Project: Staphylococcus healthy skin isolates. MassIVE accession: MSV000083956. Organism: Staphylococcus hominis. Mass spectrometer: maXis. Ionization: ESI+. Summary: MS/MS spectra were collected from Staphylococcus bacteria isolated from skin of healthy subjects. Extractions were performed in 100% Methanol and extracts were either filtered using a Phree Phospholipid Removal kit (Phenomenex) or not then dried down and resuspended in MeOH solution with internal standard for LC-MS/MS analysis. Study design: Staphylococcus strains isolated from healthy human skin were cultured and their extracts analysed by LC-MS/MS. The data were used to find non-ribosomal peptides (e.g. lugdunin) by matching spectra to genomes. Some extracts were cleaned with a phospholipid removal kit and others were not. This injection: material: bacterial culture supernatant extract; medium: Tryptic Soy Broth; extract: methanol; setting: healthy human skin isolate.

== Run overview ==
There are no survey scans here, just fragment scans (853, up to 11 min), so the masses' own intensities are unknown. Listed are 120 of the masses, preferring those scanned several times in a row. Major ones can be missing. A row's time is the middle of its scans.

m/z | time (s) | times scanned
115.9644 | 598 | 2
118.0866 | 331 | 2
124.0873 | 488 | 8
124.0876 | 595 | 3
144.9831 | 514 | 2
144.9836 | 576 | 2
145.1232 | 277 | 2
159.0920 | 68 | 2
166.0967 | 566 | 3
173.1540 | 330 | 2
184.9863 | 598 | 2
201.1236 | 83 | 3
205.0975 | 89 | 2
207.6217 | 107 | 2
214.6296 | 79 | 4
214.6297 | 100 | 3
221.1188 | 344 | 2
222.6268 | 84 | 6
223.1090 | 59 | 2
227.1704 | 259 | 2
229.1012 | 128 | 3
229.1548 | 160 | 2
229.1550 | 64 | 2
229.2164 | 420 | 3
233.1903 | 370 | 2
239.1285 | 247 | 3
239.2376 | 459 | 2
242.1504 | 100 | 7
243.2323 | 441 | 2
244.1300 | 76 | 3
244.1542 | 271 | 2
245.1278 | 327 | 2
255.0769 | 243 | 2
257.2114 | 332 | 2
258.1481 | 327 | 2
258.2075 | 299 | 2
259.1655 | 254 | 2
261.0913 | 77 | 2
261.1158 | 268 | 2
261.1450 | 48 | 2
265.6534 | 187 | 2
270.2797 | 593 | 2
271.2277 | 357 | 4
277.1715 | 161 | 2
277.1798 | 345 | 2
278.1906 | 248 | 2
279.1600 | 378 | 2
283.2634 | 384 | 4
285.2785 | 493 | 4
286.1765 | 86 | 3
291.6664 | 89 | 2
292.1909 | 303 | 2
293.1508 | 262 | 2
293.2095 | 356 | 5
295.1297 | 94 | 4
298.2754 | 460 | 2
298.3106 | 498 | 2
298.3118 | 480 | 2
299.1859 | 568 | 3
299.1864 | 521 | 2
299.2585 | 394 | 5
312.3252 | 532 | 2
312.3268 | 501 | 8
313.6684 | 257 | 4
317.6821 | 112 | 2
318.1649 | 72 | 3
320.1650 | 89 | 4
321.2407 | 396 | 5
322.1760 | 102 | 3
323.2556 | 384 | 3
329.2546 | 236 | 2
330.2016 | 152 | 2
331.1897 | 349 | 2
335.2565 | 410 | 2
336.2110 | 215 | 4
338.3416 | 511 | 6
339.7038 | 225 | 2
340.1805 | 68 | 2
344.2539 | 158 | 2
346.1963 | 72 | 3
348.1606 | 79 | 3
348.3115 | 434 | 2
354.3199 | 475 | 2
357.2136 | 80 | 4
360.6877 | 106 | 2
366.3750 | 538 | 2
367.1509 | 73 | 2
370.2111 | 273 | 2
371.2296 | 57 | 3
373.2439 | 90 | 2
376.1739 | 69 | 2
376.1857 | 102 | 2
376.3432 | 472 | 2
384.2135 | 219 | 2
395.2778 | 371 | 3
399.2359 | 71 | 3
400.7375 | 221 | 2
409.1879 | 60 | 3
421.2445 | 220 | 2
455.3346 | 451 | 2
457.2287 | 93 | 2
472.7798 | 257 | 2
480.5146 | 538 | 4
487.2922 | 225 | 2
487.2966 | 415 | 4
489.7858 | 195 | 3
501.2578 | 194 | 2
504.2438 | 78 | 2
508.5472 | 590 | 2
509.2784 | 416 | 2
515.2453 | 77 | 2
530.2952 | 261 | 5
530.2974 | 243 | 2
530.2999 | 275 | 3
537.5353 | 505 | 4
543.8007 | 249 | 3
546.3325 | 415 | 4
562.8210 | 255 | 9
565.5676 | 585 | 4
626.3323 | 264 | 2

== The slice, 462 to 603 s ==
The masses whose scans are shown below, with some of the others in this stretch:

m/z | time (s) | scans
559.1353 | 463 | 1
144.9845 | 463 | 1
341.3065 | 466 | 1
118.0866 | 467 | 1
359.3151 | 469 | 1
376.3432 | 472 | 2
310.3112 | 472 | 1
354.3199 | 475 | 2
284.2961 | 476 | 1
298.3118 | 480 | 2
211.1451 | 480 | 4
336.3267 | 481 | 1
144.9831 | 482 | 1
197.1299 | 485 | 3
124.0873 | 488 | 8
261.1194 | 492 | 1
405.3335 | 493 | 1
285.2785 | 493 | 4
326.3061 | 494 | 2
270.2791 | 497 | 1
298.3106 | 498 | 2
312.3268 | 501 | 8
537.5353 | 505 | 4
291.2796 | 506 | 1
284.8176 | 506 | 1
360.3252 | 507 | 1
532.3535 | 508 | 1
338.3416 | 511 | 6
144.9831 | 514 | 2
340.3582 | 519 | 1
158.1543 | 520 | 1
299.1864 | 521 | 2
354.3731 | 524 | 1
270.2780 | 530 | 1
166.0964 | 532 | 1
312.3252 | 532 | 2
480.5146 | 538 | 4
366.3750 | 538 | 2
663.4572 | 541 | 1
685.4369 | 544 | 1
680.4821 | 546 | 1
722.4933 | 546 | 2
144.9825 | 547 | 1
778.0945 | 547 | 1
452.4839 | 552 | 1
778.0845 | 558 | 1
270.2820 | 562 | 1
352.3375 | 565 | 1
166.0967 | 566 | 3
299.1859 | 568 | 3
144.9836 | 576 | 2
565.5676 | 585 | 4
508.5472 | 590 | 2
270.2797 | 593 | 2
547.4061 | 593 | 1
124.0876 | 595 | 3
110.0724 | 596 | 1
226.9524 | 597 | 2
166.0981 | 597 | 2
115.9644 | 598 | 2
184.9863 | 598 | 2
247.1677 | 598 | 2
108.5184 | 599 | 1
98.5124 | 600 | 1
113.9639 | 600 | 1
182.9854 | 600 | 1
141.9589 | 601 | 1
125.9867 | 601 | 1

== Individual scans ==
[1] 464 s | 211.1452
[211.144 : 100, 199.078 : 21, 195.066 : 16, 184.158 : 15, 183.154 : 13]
The ion is C11H19N2O2+. A better scan would help confirm this.

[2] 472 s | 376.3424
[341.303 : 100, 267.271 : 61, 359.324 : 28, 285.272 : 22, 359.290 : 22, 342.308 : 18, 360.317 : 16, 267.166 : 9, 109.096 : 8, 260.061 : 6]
Tentatively the lipid MG 18:0 (C21H42O4, [M+NH4]+). A better scan would help confirm this.

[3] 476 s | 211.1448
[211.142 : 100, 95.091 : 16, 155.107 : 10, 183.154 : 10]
The ion is C11H19N2O2+. A better scan would help confirm this.

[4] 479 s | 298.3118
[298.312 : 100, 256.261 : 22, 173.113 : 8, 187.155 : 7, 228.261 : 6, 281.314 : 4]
Tentative composition C19H40NO+.

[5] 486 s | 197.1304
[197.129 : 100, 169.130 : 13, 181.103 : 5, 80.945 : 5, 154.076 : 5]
Tentative composition C10H17N2O2+. A better scan would help confirm this.

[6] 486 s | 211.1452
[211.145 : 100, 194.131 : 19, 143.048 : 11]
Tentative composition C11H19N2O2+. A better scan would help confirm this.

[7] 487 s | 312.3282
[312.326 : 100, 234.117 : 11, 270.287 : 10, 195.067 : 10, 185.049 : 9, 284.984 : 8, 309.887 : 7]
Tentative composition C20H42NO+. A better scan would help confirm this.

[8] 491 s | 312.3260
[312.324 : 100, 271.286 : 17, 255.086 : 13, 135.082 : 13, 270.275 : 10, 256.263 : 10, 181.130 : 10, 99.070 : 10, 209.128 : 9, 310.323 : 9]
Tentative composition C20H42NO+.

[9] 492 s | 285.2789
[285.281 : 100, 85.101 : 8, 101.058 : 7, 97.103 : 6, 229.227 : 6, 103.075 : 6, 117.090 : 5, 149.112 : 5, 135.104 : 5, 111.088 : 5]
Assigned ions: 101.058 C5H9O2+, 97.103 C7H13+, 85.101 C6H13+. Ion C18H37O2+, likely [M+H]+ of C18H36O2; structure open.

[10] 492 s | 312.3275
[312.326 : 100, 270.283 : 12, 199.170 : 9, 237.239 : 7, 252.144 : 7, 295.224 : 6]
Tentative composition C20H42NO+. A better scan would help confirm this.

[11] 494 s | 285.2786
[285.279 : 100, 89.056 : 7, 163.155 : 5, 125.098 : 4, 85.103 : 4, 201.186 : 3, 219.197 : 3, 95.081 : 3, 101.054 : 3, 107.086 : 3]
Fragments: 201.186 C12H25O2+, 107.086 C8H11+. Tentative composition C18H37O2+.

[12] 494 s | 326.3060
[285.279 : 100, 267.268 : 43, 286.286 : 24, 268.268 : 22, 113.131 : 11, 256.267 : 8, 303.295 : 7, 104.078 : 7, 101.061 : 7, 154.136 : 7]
Tentative composition C20H40NO2+.

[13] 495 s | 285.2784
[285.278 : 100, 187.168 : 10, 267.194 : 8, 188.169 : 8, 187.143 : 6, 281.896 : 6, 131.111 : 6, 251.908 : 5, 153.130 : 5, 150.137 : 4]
Tentative composition C18H37O2+.

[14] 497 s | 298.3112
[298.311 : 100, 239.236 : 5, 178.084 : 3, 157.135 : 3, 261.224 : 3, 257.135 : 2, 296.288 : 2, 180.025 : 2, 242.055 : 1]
Tentative composition C19H40NO+. A better scan would help confirm this.

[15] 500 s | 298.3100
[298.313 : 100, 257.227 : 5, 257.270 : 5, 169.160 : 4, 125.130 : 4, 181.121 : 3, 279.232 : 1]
Ion C19H40NO+, likely [M+H]+ of C19H39NO; structure open.

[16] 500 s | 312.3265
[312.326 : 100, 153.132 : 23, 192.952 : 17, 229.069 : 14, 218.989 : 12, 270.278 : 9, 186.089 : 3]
Tentative composition C20H42NO+. A better scan would help confirm this.

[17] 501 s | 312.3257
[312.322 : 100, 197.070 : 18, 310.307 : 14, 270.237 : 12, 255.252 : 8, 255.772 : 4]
Tentative composition C20H42NO+. A better scan would help confirm this.

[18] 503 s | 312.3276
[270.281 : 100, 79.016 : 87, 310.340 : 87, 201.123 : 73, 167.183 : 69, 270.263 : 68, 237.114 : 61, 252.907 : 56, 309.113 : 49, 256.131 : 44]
Tentative composition C20H42NO+. A better scan would help confirm this.

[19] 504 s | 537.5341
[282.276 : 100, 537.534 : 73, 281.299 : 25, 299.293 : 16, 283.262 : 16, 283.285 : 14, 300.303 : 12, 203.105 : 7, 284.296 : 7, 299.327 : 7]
[M+H]+ of C34H68N2O2; a weak lead is N-[2-(hexadecanoylamino)ethyl]hexadecanamide, CCCCCCCCCCCCCCCC(=O)NCCNC(=O)CCCCCCCCCCCCCCC or something close to it. Likely class: Fatty Acyls. A better scan would help confirm this.

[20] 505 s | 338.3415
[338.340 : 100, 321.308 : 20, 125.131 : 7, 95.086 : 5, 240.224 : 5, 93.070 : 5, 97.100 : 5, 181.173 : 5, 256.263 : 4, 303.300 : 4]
Tentative composition C22H44NO+.

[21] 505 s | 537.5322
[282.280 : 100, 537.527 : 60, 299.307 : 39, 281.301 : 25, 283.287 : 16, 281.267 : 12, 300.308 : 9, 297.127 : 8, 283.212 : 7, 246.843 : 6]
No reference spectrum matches. Formula candidates: C34H69N2O2+, score 0.19.

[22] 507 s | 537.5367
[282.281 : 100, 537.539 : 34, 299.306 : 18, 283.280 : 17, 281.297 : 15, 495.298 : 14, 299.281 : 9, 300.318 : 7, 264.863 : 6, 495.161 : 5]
[M+H]+ of C34H68N2O2; a weak lead is N-[2-(hexadecanoylamino)ethyl]hexadecanamide, CCCCCCCCCCCCCCCC(=O)NCCNC(=O)CCCCCCCCCCCCCCC or something close to it. Likely class: Fatty Acyls. A better scan would help confirm this.

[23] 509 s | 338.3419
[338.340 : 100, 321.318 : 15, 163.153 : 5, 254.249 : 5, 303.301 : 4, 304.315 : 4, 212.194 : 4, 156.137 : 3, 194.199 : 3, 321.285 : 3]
Tentatively the lipid FA 22:1 amide (C22H43NO, [M+H]+).

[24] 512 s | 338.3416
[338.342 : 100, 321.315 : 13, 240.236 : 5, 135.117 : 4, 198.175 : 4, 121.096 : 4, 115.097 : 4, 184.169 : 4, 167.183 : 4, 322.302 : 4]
Tentative composition C22H44NO+.

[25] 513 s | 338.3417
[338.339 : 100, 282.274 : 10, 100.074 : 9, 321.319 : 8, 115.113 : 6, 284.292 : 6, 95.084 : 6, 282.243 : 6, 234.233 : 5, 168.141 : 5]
The ion is C22H44NO+. A better scan would help confirm this.

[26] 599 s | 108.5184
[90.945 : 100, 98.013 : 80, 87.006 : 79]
Likely inorganic or metal-containing ion. A better scan would help confirm this.

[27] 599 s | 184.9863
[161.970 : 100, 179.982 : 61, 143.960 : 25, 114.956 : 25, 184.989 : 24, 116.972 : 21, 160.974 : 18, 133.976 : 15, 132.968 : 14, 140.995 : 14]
Likely inorganic or metal-containing ion.

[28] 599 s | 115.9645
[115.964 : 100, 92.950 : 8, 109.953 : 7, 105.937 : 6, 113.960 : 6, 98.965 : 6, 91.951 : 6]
Likely inorganic or metal-containing ion. A better scan would help confirm this.

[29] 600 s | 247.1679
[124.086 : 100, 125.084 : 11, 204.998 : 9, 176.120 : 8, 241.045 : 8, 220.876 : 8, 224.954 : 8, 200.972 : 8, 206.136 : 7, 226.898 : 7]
Tentative composition C16H23O2+. Some main peaks are unassigned, so the spectrum may be mixed.

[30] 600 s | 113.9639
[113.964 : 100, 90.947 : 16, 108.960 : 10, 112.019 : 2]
Likely inorganic or metal-containing ion.

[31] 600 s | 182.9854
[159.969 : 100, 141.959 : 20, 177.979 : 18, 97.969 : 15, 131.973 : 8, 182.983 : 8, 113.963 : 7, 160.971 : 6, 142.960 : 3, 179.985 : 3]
Likely inorganic or metal-containing ion.

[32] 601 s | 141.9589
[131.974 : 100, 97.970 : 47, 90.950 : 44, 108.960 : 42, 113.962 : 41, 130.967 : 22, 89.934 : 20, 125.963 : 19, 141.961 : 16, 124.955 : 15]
Likely inorganic or metal-containing ion. A better scan would help confirm this.

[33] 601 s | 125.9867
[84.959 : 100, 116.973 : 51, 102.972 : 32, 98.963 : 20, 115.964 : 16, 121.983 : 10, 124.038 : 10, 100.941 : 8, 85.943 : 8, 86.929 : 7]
Likely inorganic or metal-containing ion.

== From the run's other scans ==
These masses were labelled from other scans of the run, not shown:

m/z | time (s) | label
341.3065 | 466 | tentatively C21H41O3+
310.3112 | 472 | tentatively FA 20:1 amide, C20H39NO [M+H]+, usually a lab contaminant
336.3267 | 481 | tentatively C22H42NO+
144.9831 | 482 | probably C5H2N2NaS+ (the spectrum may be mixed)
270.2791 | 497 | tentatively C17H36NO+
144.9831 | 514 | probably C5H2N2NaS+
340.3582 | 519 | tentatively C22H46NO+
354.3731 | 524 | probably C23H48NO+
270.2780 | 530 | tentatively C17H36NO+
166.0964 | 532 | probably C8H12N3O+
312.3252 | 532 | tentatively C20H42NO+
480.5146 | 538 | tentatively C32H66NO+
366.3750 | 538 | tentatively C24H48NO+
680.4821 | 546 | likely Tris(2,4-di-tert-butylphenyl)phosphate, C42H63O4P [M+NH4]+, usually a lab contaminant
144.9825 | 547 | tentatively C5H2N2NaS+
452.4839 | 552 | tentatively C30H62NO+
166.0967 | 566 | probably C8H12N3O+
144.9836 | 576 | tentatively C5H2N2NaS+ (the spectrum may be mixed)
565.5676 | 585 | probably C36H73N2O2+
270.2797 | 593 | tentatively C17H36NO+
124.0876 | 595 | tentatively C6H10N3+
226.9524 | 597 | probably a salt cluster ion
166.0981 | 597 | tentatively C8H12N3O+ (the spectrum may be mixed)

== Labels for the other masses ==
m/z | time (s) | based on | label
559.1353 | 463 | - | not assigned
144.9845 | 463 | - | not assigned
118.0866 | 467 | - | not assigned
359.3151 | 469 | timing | probably [M+H]+ of the molecule that gives 376.3432 (tentatively MG 18:0)
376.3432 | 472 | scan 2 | tentatively MG 18:0, C21H42O4 [M+NH4]+
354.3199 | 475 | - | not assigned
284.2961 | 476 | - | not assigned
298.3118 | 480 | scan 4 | tentatively C19H40NO+
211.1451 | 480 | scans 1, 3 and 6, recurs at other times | probably C11H19N2O2+ (perhaps background, or a peak's tail)
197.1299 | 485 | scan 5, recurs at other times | tentatively C10H17N2O2+ (perhaps background, or a peak's tail)
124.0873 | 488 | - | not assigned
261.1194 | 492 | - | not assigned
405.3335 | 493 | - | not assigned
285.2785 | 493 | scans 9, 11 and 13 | probably C18H36O2 [M+H]+
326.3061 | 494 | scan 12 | tentatively C20H40NO2+
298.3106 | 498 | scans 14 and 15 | probably C19H39NO [M+H]+
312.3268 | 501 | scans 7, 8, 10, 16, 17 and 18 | tentatively C20H42NO+
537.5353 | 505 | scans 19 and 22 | tentatively N-[2-(hexadecanoylamino)ethyl]hexadecanamide or an isomer, C34H68N2O2 [M+H]+, usually a lab contaminant
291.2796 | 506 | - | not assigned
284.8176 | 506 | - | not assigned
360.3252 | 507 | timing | probably [M+Na]+ of the molecule that gives 338.3416 (tentatively FA 22:1 amide), usually a lab contaminant
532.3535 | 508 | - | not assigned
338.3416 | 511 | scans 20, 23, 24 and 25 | tentatively FA 22:1 amide, C22H43NO [M+H]+, usually a lab contaminant
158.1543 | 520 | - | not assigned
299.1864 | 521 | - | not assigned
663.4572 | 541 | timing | probably [M+H]+ of the molecule that gives 680.4821 (likely Tris(2,4-di-tert-butylphenyl)phosphate), usually a lab contaminant
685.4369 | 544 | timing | probably [M+Na]+ of the molecule that gives 680.4821 (likely Tris(2,4-di-tert-butylphenyl)phosphate), usually a lab contaminant
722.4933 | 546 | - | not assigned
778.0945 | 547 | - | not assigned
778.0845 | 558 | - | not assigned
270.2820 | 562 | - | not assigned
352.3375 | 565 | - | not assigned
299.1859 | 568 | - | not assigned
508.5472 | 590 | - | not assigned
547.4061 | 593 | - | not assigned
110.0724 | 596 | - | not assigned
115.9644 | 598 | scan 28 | probably an inorganic or metal-containing ion
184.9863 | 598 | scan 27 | probably an inorganic or metal-containing ion
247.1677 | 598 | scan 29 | tentatively C16H23O2+ (the spectrum may be mixed)
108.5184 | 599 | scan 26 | probably an inorganic or metal-containing ion
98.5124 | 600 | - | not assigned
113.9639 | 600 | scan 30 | probably an inorganic or metal-containing ion
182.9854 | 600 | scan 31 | probably an inorganic or metal-containing ion
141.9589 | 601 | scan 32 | probably an inorganic or metal-containing ion
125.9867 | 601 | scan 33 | probably an inorganic or metal-containing ion

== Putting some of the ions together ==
- At 472 s, 2 masses probably come from one molecule, tentatively MG 18:0 (C21H42O4): 376.3432 [M+NH4]+ and 359.3151 [M+H]+.
- At 511 s, 2 masses probably come from one molecule, tentatively FA 22:1 amide (C22H43NO), usually a lab contaminant: 338.3416 [M+H]+ and 360.3252 [M+Na]+.
- At 546 s, 3 masses probably come from one molecule, likely Tris(2,4-di-tert-butylphenyl)phosphate (C42H63O4P), usually a lab contaminant: 680.4821 [M+NH4]+, 663.4572 [M+H]+ and 685.4369 [M+Na]+.